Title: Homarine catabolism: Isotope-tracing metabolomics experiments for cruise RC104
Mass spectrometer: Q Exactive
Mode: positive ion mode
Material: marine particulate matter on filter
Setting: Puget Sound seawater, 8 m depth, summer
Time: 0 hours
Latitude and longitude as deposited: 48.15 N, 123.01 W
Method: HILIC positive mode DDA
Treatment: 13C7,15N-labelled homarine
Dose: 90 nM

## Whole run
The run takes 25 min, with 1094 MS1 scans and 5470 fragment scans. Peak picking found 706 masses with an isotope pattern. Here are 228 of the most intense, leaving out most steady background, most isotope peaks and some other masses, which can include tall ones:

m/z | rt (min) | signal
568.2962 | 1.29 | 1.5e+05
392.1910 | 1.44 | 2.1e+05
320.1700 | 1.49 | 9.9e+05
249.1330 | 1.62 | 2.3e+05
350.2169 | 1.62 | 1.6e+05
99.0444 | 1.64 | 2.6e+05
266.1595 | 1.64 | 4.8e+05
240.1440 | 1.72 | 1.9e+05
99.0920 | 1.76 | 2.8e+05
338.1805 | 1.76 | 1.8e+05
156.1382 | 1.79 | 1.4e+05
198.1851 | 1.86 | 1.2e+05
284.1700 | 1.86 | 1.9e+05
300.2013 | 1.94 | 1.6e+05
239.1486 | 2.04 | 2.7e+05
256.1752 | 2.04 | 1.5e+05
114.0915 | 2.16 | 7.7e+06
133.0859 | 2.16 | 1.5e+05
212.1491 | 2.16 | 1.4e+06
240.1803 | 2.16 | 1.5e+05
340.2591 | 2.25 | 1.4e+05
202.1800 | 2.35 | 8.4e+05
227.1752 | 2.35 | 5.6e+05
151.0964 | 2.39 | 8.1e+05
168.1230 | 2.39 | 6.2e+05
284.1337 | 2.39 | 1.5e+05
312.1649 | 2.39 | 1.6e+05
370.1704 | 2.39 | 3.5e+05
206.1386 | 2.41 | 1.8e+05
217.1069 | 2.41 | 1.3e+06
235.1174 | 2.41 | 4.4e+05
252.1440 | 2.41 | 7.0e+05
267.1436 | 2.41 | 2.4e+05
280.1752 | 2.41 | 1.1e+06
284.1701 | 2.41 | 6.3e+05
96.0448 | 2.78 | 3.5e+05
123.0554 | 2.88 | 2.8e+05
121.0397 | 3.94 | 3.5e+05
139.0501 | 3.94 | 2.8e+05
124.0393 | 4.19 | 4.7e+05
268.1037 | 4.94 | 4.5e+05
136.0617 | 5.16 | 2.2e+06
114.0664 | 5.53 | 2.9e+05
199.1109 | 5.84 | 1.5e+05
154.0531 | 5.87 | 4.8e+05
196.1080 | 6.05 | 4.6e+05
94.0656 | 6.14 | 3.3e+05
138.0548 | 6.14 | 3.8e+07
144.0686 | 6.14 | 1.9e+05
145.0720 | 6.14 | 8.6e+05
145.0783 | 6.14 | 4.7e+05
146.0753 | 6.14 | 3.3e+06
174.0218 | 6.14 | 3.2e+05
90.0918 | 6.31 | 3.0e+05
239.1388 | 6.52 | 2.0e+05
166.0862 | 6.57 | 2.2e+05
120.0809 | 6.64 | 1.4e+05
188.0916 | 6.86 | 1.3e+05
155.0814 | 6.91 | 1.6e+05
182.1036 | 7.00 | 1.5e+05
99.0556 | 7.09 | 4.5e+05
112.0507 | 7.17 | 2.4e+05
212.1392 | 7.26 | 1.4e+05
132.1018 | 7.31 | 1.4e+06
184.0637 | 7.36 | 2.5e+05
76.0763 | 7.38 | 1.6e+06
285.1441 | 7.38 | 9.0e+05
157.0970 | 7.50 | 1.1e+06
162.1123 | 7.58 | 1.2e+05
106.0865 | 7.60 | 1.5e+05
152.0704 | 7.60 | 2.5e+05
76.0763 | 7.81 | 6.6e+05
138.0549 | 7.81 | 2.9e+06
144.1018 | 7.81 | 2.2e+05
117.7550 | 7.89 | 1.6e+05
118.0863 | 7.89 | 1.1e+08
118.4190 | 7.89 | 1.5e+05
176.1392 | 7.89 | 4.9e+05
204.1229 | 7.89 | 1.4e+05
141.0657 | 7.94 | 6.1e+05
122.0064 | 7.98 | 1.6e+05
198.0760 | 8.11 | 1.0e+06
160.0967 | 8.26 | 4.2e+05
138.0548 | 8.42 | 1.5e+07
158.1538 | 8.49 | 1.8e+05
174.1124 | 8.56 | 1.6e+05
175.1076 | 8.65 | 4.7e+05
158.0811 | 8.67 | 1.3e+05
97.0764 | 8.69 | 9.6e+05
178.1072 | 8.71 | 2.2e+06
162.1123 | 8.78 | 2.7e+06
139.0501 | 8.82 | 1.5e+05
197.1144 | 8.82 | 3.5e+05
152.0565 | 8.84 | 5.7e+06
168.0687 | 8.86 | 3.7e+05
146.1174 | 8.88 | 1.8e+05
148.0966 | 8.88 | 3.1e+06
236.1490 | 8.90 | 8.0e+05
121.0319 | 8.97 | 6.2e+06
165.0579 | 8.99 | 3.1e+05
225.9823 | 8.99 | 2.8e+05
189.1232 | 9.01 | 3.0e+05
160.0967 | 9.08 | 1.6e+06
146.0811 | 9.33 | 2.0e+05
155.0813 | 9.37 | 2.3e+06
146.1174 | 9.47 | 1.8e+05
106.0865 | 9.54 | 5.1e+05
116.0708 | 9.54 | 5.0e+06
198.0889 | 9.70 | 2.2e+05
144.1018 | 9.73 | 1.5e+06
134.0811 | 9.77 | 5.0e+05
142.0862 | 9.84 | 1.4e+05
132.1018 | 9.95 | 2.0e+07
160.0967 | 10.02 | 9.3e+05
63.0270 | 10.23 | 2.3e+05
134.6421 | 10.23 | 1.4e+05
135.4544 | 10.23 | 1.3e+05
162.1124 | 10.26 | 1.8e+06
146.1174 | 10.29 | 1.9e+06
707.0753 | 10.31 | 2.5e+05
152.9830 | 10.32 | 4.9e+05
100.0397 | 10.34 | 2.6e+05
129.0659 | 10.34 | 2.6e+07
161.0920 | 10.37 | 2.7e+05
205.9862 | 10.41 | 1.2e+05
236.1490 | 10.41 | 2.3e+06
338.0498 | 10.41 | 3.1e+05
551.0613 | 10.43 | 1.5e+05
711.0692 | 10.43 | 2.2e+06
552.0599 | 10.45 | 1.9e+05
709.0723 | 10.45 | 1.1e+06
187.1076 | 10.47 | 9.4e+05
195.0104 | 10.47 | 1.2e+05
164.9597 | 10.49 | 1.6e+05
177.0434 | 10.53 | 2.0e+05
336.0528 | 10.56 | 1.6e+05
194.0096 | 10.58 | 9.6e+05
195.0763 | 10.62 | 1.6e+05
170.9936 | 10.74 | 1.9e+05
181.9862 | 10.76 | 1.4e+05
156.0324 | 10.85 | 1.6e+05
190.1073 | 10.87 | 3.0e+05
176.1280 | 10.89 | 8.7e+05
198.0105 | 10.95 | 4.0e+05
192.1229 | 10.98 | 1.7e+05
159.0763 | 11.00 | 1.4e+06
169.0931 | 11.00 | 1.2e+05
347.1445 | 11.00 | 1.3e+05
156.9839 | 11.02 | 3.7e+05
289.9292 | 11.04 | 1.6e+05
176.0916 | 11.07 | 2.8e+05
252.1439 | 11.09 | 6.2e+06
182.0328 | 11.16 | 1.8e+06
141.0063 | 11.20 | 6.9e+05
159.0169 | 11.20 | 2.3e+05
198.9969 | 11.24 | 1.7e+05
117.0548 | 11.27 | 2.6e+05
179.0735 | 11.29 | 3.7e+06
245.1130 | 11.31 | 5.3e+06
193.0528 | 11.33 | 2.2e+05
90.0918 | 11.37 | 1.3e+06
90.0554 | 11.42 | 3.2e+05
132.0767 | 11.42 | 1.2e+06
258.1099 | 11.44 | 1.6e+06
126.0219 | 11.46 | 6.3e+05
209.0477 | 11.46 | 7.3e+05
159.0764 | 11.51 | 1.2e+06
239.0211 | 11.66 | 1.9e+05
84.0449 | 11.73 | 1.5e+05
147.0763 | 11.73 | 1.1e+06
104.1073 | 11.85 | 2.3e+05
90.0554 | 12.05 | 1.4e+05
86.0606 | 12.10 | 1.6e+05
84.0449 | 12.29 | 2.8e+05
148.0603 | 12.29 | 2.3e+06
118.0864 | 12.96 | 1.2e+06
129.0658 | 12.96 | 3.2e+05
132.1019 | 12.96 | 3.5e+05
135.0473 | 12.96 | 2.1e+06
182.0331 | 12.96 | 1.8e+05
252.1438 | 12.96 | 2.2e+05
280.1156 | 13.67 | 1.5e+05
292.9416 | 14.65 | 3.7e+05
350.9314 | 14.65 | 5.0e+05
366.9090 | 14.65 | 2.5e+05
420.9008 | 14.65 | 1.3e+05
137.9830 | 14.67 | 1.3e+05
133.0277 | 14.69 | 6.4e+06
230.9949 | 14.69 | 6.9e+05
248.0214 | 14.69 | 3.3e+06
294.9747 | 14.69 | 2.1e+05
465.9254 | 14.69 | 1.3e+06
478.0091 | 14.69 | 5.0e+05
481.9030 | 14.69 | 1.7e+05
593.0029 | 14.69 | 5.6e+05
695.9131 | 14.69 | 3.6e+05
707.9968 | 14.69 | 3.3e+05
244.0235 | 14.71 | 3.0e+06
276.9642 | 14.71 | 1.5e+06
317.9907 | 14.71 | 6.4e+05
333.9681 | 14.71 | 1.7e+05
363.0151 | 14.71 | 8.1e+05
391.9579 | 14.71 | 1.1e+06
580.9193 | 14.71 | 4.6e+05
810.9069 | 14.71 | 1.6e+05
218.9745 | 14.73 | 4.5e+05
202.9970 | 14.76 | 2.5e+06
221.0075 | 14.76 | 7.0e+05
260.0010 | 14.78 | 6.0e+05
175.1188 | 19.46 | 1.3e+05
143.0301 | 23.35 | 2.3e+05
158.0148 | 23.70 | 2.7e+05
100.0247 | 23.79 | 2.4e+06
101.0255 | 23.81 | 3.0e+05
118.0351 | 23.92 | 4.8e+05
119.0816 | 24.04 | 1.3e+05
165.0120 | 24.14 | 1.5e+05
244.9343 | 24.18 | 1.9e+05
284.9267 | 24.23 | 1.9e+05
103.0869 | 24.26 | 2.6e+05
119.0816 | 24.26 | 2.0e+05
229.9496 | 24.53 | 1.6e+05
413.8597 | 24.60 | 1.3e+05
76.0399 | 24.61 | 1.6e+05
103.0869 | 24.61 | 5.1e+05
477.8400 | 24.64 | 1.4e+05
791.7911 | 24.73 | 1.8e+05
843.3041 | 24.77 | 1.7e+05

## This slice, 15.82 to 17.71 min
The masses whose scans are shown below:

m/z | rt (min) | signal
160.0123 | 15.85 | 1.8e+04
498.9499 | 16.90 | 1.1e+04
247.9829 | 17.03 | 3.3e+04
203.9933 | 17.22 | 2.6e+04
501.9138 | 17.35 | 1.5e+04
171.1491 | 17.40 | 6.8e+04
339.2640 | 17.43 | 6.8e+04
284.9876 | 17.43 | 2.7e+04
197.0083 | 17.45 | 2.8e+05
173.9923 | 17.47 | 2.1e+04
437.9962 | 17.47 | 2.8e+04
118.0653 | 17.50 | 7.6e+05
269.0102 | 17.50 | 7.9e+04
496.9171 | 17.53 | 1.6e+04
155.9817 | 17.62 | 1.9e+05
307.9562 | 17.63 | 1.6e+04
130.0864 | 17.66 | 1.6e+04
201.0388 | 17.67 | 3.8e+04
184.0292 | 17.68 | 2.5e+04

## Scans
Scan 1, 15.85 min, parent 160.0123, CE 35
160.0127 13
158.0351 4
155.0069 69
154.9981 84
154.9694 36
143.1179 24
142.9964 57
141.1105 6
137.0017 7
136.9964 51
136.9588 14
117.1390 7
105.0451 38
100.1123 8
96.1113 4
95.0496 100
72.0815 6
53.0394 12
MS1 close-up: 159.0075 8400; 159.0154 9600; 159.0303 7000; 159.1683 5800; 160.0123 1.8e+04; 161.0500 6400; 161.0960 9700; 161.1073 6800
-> Not annotated.

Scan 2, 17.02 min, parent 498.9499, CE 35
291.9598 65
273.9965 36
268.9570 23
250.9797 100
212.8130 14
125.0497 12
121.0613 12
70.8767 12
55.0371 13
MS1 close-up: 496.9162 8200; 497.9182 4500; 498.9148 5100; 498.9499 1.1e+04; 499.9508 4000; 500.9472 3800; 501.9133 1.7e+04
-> Reads as inorganic or metal-containing ion. (p = 0.80)

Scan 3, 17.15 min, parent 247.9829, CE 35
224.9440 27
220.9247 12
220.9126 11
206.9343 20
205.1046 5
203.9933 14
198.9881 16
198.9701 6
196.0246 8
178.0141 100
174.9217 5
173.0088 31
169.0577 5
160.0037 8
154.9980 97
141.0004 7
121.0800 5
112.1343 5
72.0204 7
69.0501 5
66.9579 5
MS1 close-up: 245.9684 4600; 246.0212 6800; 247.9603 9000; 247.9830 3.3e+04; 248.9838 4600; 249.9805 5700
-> Neutral losses: CO2 to 203.9933. Low-mass fragments fit 173.0088 C6H5O6+.

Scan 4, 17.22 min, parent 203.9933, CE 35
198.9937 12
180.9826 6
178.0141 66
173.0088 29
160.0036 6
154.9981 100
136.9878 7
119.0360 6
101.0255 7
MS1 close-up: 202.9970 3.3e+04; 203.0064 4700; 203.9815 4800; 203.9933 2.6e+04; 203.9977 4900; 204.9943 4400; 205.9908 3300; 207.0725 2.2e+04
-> No annotation.

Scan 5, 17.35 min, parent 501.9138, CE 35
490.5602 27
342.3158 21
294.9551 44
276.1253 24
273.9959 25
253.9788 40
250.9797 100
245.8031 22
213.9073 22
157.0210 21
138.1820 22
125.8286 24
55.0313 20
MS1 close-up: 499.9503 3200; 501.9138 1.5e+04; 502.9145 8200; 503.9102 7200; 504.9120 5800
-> Reads as inorganic or metal-containing ion. (p = 0.65)

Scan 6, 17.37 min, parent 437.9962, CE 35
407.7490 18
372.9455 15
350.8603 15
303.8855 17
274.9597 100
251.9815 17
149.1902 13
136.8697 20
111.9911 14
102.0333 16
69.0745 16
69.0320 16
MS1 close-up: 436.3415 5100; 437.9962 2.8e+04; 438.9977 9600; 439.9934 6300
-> Reads as inorganic or metal-containing ion. (p = 0.65)

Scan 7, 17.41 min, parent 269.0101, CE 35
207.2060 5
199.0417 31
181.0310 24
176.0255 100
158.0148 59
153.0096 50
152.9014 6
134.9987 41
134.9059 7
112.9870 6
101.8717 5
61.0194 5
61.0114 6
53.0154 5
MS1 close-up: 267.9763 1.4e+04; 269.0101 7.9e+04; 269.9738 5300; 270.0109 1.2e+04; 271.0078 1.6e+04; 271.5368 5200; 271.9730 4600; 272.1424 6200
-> Reads as metal adduct ion. (p = 0.51)

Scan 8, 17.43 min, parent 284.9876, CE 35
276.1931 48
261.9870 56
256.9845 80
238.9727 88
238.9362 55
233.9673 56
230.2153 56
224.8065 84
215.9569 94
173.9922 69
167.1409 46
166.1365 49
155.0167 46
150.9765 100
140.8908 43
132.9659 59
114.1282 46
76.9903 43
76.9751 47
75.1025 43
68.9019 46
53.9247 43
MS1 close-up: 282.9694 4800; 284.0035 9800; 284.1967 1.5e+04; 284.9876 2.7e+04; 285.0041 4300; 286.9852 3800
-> Reads as inorganic or metal-containing ion. (p = 0.65)

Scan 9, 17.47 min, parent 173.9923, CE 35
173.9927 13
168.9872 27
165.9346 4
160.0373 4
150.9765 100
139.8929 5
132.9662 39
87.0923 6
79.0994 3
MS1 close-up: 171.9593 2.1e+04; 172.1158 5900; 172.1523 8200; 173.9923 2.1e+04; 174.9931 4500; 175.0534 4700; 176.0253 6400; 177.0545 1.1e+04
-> Reads as inorganic or metal-containing ion. (p = 0.80)

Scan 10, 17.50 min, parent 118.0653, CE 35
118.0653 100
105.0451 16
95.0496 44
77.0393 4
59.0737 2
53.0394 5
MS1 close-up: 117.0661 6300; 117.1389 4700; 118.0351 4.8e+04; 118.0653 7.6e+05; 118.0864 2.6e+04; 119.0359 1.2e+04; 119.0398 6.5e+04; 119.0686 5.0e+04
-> Ion formula probably C8H8N+.

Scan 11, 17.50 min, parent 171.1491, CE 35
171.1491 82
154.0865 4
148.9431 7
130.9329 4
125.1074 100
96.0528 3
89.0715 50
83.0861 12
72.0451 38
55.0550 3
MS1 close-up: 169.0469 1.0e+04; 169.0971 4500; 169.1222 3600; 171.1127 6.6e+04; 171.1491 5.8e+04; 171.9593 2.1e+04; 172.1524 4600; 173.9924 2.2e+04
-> Ion C9H19N2O+, likely [M+H]+ of C9H18N2O; structure open. (p = 0.81) The spectrum may be mixed.
Peak assignments:
  72.0451 C3H6NO+ (loss of C6H13N)
  83.0861 C6H11+ (loss of C3H8N2O)
  89.0715 C3H9N2O+ (loss of C6H10)
  125.1074 C7H13N2+ (loss of C2H6O)
  171.1491 C9H19N2O+ (precursor)

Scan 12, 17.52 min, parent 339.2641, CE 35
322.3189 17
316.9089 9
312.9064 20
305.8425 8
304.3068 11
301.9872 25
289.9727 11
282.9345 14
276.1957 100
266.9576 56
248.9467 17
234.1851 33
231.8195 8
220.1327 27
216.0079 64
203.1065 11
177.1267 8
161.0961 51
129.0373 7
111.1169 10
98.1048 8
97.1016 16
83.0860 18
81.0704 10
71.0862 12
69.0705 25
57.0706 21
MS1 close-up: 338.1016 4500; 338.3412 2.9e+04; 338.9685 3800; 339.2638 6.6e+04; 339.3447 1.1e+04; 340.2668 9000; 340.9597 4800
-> Ion formula probably C19H35N2O3+. (p = 0.56).
Peak assignments:
  57.0706 C4H9+
  69.0705 C5H9+
  71.0862 C5H11+
  81.0704 C6H9+
  83.0860 C6H11+
  97.1016 C7H13+
  111.1169 C8H15+
  161.0961 C11H13O+
  234.1851 C15H24NO+
  276.1957 C17H26NO2+

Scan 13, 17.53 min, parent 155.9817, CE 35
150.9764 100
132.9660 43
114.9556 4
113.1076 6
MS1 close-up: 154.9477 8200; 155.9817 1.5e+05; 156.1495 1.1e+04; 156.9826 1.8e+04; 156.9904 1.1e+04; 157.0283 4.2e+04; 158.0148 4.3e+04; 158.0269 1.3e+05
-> Reads as inorganic or metal-containing ion. (p = 0.80)

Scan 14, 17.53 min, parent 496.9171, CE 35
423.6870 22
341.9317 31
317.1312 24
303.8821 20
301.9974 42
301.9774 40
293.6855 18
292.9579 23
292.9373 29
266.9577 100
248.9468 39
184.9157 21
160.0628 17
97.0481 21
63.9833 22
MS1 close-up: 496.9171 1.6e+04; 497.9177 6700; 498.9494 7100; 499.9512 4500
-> Reads as inorganic or metal-containing ion. (p = 0.65)

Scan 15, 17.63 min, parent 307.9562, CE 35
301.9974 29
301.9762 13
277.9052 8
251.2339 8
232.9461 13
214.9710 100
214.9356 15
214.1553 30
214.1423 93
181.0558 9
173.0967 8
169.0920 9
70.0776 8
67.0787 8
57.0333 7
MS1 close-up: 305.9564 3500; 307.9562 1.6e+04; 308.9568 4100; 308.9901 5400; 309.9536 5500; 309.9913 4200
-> Reads as inorganic or metal-containing ion. (p = 0.80)

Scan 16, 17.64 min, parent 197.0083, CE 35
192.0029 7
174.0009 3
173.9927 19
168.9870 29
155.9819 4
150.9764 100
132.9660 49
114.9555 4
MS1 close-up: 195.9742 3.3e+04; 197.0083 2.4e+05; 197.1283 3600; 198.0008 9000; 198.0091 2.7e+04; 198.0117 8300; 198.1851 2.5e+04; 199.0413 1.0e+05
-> Reads as inorganic or metal-containing ion. (p = 0.80)

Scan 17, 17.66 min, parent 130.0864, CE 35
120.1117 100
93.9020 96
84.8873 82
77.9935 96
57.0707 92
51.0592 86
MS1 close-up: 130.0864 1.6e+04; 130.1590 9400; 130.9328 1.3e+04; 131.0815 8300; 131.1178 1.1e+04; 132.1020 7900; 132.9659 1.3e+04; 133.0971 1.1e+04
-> The ion is C6H12NO2+. A better scan would help confirm this.

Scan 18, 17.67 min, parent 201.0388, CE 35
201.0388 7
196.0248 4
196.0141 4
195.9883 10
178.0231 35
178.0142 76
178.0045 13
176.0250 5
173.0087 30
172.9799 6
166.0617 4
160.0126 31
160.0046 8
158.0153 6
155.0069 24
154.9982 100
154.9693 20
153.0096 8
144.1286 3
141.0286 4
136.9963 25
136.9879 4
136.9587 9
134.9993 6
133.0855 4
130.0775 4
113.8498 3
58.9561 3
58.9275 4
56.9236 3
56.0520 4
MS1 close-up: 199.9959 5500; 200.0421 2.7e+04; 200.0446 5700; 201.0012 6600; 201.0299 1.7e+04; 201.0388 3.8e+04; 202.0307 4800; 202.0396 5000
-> Neutral losses: C2H4 to 173.0087, C2H6O to 154.9982. Low-mass fragments fit 173.0087 C6H5O6+.

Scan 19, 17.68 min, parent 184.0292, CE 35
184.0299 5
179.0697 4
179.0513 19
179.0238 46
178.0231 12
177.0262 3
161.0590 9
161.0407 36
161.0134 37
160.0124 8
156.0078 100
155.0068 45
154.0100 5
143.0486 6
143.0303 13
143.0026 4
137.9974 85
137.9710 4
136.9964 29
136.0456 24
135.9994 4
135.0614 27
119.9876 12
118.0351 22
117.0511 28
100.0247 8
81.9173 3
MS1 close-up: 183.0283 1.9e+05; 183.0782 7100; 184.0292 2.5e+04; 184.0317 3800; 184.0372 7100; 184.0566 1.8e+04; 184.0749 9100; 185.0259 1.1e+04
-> Probably not a sample metabolite as such: iron adduct ion, FeC6H12N2O+. (p = 0.80) The spectrum may be mixed.

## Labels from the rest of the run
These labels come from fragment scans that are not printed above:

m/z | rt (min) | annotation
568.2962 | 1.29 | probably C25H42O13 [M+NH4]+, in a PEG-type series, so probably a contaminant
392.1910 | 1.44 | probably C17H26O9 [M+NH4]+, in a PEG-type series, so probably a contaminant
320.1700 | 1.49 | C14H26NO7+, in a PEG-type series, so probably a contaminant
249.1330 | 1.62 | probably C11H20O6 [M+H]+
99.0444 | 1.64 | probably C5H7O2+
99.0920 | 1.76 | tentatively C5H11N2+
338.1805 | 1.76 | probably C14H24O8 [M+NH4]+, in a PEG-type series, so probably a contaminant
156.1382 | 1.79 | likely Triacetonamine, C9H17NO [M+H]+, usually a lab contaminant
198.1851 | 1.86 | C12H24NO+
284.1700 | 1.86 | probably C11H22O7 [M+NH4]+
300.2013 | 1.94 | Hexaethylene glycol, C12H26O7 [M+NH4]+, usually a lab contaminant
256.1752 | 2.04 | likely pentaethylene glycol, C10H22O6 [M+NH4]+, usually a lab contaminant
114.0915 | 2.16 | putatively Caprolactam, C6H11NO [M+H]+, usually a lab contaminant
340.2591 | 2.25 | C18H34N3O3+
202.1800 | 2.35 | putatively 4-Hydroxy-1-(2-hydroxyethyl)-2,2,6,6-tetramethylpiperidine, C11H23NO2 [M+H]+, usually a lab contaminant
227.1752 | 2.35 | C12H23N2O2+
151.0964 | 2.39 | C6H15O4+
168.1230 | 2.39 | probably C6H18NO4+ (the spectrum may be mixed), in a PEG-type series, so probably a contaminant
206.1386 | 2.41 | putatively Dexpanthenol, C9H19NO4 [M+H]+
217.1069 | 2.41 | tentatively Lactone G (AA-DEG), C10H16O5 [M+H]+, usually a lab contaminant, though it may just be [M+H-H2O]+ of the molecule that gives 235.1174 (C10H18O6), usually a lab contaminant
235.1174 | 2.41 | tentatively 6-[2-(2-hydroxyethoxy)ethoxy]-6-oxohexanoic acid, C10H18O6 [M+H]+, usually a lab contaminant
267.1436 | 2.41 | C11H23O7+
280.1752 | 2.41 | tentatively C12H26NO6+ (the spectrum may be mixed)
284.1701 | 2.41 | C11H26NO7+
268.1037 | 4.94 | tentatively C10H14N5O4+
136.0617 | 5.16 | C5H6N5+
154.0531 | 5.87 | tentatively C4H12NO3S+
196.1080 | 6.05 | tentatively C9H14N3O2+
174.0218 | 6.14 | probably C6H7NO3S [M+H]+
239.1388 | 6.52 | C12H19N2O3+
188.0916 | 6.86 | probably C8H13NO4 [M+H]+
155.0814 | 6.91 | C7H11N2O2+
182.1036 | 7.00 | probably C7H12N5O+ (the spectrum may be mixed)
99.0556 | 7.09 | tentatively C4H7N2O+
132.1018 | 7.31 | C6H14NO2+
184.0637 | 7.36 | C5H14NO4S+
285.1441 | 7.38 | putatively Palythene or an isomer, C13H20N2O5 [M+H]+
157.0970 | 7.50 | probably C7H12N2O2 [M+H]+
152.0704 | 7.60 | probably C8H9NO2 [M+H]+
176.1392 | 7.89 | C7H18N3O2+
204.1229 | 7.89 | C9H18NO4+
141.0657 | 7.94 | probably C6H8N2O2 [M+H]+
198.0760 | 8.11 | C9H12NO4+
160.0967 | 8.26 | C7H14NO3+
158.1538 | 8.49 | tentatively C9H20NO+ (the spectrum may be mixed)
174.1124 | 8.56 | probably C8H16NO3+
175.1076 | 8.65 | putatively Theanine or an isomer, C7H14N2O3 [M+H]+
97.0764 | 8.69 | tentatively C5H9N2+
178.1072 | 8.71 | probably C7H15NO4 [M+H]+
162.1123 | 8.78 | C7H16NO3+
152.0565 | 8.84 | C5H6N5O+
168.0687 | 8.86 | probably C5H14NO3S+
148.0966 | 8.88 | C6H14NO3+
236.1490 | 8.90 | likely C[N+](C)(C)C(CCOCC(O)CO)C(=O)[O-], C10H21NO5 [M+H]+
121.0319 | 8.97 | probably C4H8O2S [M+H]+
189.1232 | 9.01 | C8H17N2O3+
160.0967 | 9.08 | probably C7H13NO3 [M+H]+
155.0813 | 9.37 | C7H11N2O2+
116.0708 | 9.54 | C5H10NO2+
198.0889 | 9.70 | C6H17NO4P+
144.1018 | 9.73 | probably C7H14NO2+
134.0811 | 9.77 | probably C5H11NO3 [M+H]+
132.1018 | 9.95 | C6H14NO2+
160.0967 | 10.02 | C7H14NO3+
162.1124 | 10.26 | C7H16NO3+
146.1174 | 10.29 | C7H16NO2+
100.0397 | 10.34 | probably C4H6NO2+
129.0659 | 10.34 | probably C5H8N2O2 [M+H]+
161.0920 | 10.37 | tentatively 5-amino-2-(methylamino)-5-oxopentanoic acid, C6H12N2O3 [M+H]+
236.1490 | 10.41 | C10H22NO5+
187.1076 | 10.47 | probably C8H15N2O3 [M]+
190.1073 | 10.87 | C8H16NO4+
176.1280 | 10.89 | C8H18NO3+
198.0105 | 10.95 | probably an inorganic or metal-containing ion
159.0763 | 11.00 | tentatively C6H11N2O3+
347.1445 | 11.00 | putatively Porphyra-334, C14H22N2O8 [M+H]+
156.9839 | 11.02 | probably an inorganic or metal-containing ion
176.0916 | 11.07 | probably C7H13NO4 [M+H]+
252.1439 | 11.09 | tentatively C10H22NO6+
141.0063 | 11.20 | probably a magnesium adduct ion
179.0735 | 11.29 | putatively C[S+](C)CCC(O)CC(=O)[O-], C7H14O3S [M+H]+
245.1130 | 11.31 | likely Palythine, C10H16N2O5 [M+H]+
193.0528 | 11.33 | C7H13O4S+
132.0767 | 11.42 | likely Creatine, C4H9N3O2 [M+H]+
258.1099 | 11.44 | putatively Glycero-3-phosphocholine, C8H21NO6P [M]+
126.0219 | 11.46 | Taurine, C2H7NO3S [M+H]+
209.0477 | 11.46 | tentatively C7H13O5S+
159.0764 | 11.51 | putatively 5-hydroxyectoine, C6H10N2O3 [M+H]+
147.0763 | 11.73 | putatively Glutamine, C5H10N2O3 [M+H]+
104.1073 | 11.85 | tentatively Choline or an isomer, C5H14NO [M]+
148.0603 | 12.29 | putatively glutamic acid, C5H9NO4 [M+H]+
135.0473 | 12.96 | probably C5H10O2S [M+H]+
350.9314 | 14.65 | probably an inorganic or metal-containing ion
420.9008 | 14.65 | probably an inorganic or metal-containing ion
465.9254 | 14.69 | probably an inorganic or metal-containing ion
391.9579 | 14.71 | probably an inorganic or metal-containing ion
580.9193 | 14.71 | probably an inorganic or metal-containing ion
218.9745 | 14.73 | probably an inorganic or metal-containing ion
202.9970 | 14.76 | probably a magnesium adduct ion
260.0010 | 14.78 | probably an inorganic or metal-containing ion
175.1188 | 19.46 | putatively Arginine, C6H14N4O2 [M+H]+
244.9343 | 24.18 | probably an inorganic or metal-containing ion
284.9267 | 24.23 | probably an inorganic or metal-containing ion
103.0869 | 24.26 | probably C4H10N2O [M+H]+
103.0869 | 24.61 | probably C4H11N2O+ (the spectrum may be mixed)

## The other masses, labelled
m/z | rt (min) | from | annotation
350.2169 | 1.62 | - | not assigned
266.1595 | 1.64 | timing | probably [M+NH4]+ of the molecule that gives 249.1330 (C11H20O6)
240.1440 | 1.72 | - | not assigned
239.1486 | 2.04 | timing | probably [M+H]+ of the molecule that gives 256.1752 (likely pentaethylene glycol), usually a lab contaminant
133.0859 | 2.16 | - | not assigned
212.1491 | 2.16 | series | likely a PEG-type polymer or detergent, one of a series with steps of C2H4O
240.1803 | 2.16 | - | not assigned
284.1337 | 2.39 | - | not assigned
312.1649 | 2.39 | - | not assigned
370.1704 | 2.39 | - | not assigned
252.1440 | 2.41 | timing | probably [M+NH4]+ of the molecule that gives 235.1174 (C10H18O6), usually a lab contaminant
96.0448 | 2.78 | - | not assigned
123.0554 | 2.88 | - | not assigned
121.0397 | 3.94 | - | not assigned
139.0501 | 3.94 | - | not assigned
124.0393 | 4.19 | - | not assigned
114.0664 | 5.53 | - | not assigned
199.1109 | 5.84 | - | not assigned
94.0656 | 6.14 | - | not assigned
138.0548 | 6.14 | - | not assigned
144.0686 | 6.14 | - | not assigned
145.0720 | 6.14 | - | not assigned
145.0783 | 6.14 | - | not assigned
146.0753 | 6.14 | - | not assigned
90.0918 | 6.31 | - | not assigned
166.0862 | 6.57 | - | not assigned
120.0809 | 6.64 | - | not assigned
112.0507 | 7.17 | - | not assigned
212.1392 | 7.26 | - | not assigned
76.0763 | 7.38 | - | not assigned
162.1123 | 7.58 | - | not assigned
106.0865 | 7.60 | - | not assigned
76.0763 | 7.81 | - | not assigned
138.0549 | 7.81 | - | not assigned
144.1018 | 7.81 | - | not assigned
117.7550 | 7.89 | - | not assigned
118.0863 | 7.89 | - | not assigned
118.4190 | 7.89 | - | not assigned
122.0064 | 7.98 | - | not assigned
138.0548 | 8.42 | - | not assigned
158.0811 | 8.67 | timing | probably [M+H-NH3]+ of the molecule that gives 175.1076 (putatively Theanine or an isomer)
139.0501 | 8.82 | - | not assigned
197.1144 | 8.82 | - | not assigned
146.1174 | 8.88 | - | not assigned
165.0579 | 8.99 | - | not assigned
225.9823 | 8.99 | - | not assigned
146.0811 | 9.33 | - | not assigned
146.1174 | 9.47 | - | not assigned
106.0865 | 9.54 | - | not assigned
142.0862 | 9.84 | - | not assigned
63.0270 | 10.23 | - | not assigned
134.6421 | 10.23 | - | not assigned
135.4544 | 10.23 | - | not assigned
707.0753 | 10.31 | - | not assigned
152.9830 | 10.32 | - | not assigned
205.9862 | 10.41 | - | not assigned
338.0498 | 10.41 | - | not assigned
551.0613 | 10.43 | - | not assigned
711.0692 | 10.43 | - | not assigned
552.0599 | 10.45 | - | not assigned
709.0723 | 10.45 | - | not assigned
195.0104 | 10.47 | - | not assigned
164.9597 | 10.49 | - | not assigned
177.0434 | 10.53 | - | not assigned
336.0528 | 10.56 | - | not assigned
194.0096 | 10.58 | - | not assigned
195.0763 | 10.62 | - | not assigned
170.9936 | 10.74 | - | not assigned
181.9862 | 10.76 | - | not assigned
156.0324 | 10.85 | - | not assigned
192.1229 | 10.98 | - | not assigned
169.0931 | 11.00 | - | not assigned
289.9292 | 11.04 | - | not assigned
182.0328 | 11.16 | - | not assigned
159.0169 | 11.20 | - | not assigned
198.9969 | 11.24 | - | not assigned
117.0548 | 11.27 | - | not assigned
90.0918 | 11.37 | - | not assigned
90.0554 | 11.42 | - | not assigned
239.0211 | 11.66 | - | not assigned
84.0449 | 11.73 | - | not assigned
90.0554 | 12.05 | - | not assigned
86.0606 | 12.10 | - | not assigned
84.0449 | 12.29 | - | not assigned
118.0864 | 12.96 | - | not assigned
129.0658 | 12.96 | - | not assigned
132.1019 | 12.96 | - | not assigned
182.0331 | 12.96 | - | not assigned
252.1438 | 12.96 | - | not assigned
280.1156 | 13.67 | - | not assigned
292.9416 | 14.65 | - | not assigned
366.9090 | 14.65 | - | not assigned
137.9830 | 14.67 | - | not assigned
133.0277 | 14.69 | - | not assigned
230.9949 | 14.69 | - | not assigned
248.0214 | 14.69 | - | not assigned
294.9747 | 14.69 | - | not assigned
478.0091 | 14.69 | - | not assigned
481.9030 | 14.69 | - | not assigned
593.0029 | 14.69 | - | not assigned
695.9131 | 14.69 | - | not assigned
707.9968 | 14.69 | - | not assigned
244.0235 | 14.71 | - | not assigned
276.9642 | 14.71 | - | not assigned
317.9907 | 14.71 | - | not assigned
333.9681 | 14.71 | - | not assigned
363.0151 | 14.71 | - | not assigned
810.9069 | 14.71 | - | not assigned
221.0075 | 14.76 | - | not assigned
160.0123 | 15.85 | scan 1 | not assigned
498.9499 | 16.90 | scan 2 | probably an inorganic or metal-containing ion
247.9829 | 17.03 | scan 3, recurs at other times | not assigned (perhaps background, or a peak's tail)
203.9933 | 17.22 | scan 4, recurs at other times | not assigned (perhaps background, or a peak's tail)
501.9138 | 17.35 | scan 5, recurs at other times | probably an inorganic or metal-containing ion (perhaps background, or a peak's tail)
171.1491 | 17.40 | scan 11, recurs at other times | probably C9H18N2O [M+H]+ (the spectrum may be mixed) (perhaps background, or a peak's tail)
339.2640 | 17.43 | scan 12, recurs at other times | tentatively C19H35N2O3+ (perhaps background, or a peak's tail)
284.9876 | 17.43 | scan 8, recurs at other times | probably an inorganic or metal-containing ion (perhaps background, or a peak's tail)
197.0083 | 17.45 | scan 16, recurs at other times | probably an inorganic or metal-containing ion (perhaps background, or a peak's tail)
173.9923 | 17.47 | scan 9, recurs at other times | probably an inorganic or metal-containing ion (perhaps background, or a peak's tail)
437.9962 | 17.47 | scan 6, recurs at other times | probably an inorganic or metal-containing ion (perhaps background, or a peak's tail)
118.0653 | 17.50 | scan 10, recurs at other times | tentatively C8H8N+ (perhaps background, or a peak's tail)
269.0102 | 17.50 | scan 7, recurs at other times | probably a metal adduct ion (perhaps background, or a peak's tail)
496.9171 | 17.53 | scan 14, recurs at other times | probably an inorganic or metal-containing ion (perhaps background, or a peak's tail)
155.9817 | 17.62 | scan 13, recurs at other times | probably an inorganic or metal-containing ion (perhaps background, or a peak's tail)
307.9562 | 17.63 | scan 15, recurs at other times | probably an inorganic or metal-containing ion (perhaps background, or a peak's tail)
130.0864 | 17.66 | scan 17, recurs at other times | probably C6H12NO2+ (perhaps background, or a peak's tail)
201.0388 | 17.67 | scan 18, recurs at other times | not assigned (perhaps background, or a peak's tail)
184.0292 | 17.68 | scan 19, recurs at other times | probably an iron adduct ion (perhaps background, or a peak's tail)
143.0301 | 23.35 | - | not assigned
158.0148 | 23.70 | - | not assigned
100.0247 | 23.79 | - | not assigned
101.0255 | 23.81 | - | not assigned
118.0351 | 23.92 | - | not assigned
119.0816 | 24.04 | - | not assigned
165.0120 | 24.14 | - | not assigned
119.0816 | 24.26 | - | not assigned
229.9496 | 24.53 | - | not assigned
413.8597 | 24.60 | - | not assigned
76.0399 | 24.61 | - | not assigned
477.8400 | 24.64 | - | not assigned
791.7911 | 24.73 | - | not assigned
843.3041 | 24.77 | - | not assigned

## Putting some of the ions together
- At 1.62 min, 2 masses probably come from one molecule, C11H20O6: 249.1330 [M+H]+ and 266.1595 [M+NH4]+.
- At 2.04 min, 2 masses probably come from one molecule, likely pentaethylene glycol (C10H22O6), usually a lab contaminant: 256.1752 [M+NH4]+ and 239.1486 [M+H]+.
- At 2.41 min, 2 masses probably come from one molecule, tentatively 6-[2-(2-hydroxyethoxy)ethoxy]-6-oxohexanoic acid (C10H18O6), usually a lab contaminant: 235.1174 [M+H]+ and 252.1440 [M+NH4]+.
- At 8.65 min, 2 masses probably come from one molecule, putatively Theanine or an isomer (C7H14N2O3): 175.1076 [M+H]+ and 158.0811 [M+H-NH3]+.